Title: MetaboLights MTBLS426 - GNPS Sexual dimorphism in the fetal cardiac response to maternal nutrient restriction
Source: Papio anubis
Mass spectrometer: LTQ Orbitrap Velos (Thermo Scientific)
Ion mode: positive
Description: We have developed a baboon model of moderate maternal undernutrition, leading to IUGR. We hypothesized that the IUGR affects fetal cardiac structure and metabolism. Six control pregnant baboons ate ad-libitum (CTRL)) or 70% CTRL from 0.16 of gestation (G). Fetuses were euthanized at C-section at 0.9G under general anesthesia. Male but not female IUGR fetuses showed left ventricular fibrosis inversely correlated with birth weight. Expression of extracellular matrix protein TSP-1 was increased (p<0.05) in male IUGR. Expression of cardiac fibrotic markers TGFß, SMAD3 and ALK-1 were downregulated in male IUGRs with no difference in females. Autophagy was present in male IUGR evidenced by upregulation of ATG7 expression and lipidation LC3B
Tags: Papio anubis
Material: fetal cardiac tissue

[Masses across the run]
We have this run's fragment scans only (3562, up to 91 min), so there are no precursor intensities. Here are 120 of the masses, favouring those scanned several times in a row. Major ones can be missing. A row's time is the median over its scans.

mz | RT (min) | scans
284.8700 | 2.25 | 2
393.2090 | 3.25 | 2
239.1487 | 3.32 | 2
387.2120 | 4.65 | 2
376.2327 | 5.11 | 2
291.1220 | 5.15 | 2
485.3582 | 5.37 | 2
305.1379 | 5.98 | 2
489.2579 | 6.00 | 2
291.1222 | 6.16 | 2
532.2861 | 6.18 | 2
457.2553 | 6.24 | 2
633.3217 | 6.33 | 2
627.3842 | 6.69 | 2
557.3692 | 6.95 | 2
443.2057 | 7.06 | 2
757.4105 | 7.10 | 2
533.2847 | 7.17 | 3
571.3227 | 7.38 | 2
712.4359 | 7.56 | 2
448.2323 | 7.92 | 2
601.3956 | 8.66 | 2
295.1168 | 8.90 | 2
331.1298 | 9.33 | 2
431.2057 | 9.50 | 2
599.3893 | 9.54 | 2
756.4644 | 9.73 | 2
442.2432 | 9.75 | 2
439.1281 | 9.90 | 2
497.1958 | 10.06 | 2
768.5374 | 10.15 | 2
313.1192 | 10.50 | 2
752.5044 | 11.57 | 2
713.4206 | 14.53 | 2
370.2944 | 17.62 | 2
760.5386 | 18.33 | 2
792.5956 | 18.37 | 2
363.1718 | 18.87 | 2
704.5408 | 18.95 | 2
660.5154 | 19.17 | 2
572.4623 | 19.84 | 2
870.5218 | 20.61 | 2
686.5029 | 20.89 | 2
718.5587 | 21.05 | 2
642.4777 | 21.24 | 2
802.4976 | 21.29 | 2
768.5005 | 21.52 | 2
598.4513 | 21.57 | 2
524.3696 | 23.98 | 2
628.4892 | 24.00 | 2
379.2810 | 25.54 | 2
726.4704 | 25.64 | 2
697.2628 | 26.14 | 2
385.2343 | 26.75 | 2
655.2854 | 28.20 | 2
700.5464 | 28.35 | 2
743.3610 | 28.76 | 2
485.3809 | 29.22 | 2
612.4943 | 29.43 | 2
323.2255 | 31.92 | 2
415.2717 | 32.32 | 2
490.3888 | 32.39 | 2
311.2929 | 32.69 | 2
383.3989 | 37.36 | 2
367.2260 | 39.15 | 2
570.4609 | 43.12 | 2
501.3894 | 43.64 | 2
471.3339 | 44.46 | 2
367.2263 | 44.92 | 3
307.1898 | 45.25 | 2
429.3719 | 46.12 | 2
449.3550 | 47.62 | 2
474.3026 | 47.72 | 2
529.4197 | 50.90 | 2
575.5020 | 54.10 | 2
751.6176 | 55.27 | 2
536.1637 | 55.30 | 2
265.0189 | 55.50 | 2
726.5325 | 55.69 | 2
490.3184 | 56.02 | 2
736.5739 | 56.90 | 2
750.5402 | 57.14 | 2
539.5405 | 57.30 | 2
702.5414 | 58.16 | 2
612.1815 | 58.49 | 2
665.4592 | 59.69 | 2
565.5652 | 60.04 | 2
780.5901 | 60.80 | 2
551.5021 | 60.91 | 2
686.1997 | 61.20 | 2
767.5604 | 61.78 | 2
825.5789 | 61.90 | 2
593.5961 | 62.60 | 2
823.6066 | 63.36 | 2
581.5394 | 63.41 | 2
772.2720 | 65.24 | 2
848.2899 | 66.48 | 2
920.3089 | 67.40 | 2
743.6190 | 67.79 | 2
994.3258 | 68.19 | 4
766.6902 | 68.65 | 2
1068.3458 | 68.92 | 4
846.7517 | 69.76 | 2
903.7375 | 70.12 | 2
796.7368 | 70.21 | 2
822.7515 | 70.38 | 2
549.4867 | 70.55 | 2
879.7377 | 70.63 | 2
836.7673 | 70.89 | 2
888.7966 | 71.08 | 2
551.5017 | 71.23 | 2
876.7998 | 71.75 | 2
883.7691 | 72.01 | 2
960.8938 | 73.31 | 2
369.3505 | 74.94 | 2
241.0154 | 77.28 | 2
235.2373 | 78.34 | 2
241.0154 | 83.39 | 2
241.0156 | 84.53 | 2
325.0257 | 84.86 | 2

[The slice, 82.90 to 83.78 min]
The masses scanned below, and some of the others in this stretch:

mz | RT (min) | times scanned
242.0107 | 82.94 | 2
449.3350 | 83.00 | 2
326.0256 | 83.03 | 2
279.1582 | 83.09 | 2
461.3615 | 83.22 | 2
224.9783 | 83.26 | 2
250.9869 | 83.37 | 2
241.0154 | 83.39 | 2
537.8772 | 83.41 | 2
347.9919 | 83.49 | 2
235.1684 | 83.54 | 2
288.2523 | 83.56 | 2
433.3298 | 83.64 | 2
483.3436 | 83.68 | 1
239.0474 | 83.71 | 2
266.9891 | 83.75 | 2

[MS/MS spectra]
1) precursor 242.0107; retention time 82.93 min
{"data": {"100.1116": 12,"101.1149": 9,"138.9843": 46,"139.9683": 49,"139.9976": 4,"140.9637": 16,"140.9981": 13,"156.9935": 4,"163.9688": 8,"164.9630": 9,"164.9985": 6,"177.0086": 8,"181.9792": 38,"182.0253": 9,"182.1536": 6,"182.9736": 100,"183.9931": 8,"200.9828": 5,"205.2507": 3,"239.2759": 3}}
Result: Reads as inorganic or metal-containing ion.

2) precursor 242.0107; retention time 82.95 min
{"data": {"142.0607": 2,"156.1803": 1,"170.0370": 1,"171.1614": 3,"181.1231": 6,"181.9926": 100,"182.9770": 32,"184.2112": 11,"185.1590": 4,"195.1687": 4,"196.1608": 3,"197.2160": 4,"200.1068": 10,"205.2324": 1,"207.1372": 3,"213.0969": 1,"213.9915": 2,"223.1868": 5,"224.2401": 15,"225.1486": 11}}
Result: Reads as inorganic or metal-containing ion. This scan alone may not settle the call.

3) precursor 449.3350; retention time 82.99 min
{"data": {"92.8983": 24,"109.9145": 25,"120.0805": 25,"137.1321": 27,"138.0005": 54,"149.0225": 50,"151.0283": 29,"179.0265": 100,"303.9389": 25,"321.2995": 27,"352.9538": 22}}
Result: Low-mass fragments fit 137.1321 C10H17+, 120.0805 C8H10N+. Often a marker: 120.0805 (phenylalanine immonium); isomers are possible. No confident formula. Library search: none.

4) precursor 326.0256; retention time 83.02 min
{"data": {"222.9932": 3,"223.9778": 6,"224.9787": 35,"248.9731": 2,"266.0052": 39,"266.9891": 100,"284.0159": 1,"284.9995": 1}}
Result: Precursor loses C2H4O2 to 266.0052. Ranked ion formulas (unconfirmed): C14H7F3NO5+ 0.17. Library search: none.

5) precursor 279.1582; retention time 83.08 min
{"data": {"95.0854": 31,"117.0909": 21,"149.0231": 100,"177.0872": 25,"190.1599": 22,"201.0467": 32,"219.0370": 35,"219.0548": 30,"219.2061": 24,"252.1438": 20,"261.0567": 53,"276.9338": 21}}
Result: Likely formula C16H22O4 ([M+H]+, ion C16H23O4+).

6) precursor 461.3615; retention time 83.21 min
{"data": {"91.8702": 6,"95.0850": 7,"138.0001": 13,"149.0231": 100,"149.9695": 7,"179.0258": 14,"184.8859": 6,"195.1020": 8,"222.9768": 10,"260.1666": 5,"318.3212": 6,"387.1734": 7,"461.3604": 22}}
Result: Likely formula C29H48O4 ([M+H]+, ion C29H49O4+). Likely class: Benzene and substituted derivatives.
Structure candidates for C29H48O4 [M+H]+, most likely first: 15% 1-O-decyl 2-O-undecyl benzene-1,2-dicarboxylate, CCCCCCCCCCCOC(=O)c1ccccc1C(=O)OCCCCCCCCCC; 5% 2-henicosoxycarbonylbenzoic acid, CCCCCCCCCCCCCCCCCCCCCOC(=O)c1ccccc1C(=O)O; 4% 1-O-octyl 2-O-tridecyl benzene-1,2-dicarboxylate, CCCCCCCCCCCCCOC(=O)c1ccccc1C(=O)OCCCCCCCC; 76% something else
Peak formulas, by exact mass: m/z 461.3604 C29H49O4+ precursor; m/z 195.1020 C11H15O3+; m/z 149.0231 C8H5O3+; m/z 95.0850 C7H11+

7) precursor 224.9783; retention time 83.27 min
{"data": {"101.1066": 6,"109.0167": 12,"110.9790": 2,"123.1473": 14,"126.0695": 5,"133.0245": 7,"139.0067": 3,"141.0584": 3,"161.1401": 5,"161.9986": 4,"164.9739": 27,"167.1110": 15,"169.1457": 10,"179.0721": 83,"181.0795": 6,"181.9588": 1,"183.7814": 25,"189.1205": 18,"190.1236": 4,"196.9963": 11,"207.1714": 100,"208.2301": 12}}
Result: No confident formula. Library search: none.

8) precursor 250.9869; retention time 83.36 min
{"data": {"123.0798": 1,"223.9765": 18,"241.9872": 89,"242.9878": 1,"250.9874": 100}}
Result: Reads as inorganic or metal-containing ion. This scan alone may not settle the call.

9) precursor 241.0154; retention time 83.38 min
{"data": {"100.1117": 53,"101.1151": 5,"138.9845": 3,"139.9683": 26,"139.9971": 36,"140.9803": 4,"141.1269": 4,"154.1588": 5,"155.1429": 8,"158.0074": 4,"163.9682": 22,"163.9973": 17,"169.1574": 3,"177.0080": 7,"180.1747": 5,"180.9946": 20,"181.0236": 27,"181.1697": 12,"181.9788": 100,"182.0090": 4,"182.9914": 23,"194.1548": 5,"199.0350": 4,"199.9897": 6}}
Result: Likely calcium adduct ion: CaC4H13N2O5S+.

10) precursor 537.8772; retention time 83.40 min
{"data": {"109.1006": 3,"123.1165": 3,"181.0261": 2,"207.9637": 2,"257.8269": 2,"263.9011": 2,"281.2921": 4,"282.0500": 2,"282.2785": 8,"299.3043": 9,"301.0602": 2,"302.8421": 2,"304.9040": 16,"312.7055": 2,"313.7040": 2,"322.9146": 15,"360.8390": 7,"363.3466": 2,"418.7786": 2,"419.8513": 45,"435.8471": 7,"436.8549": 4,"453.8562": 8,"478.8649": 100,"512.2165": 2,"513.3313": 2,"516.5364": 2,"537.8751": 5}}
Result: Reads as inorganic or metal-containing ion.

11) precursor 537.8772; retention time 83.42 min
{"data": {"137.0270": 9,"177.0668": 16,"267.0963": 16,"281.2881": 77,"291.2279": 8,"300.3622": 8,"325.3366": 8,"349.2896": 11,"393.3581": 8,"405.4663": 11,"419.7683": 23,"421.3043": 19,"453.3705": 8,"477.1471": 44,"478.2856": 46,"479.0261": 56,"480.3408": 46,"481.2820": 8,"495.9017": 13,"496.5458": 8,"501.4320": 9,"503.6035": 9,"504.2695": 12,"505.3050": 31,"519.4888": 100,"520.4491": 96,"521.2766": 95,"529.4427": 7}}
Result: Reads as inorganic or metal-containing ion. This scan alone may not settle the call.

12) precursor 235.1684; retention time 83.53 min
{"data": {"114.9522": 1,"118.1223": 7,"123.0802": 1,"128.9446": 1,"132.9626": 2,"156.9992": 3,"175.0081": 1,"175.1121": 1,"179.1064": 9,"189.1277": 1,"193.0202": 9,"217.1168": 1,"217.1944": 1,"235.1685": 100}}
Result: Ion formula probably C15H23O2+. This spectrum alone may not be enough to confirm it.

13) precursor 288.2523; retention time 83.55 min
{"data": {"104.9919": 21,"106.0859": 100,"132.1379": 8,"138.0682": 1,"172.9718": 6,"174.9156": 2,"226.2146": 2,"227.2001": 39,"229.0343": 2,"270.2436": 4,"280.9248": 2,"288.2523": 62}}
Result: Likely Lauryl diethanolamide, CCCCCCCCCCCC(=O)N(CCO)CCO or a close isomer (C16H33NO3, [M+H]+). Likely class: Fatty Acyls.
Structure candidates for C16H33NO3 [M+H]+, most likely first: 42% Lauryl diethanolamide, CCCCCCCCCCCC(=O)N(CCO)CCO; 58% something else
Peak formulas, by exact mass: m/z 288.2523 C16H34NO3+ precursor; m/z 227.2001 C14H27O2+ loss of C2H7NO; m/z 132.1379 C7H18NO+; m/z 106.0859 C4H12NO2+

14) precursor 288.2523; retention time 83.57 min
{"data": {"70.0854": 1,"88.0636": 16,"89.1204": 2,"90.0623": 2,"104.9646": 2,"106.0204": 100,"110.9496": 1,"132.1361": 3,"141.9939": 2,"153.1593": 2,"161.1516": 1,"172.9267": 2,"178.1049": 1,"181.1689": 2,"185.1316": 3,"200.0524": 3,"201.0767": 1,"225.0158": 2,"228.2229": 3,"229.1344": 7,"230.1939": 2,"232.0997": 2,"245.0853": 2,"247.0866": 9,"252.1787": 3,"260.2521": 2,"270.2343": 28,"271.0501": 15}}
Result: Ion formula probably C16H34NO3+. Much of the strong signal is not assigned to this ion.

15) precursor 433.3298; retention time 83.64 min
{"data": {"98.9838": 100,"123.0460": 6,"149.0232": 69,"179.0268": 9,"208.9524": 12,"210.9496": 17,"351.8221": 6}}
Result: Ion formula probably C27H45O4+. Much of the strong signal is not assigned to this ion.

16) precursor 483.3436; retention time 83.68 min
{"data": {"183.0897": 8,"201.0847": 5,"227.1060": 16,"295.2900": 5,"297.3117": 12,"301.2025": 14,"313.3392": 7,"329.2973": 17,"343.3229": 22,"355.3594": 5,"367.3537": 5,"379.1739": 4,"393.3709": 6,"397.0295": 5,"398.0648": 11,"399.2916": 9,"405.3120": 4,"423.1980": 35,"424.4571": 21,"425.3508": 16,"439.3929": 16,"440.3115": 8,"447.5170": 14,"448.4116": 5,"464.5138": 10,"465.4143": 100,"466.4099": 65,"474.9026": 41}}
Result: Ion formula probably C29H48NaO4+. This ion alone may not settle the call. Much of the strong signal is not assigned to this ion.

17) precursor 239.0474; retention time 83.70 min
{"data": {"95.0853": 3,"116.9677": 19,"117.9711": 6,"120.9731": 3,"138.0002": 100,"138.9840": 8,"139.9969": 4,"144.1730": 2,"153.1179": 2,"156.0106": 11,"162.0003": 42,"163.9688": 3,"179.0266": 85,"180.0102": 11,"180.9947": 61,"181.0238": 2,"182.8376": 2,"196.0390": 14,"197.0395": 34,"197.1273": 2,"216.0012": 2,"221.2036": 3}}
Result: Precursor loses C2H4O2 to 179.0266. Ranked ion formulas (unconfirmed): C10H11N2O3S+ 0.48. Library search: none.

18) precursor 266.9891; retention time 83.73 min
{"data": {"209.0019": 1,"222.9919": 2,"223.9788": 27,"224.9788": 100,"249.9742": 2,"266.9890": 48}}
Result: Reads as inorganic or metal-containing ion.

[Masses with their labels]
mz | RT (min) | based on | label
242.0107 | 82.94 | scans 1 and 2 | probably an inorganic or metal-containing ion
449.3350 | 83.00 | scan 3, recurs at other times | unknown (perhaps background, or a peak's tail)
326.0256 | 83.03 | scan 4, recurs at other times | unknown (perhaps background, or a peak's tail)
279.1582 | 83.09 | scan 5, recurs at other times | probably C16H22O4 [M+H]+ (perhaps background, or a peak's tail)
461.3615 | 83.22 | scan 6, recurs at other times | probably C29H48O4 [M+H]+ (perhaps background, or a peak's tail)
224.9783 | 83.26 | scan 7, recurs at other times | unknown (perhaps background, or a peak's tail)
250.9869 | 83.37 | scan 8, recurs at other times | probably an inorganic or metal-containing ion (perhaps background, or a peak's tail)
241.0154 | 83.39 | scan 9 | probably a calcium adduct ion
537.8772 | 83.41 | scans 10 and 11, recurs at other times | probably an inorganic or metal-containing ion (perhaps background, or a peak's tail)
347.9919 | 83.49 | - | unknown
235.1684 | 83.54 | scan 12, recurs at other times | tentatively C15H23O2+ (perhaps background, or a peak's tail)
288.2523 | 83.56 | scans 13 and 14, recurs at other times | likely Lauryl diethanolamide or an isomer, C16H33NO3 [M+H]+, usually a lab contaminant (perhaps background, or a peak's tail)
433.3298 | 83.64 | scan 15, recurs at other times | tentatively C27H45O4+ (the spectrum may be mixed) (perhaps background, or a peak's tail)
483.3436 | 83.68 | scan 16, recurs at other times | tentatively C29H48NaO4+ (the spectrum may be mixed) (perhaps background, or a peak's tail)
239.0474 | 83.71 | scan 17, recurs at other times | unknown (perhaps background, or a peak's tail)
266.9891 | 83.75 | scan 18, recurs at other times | probably an inorganic or metal-containing ion (perhaps background, or a peak's tail)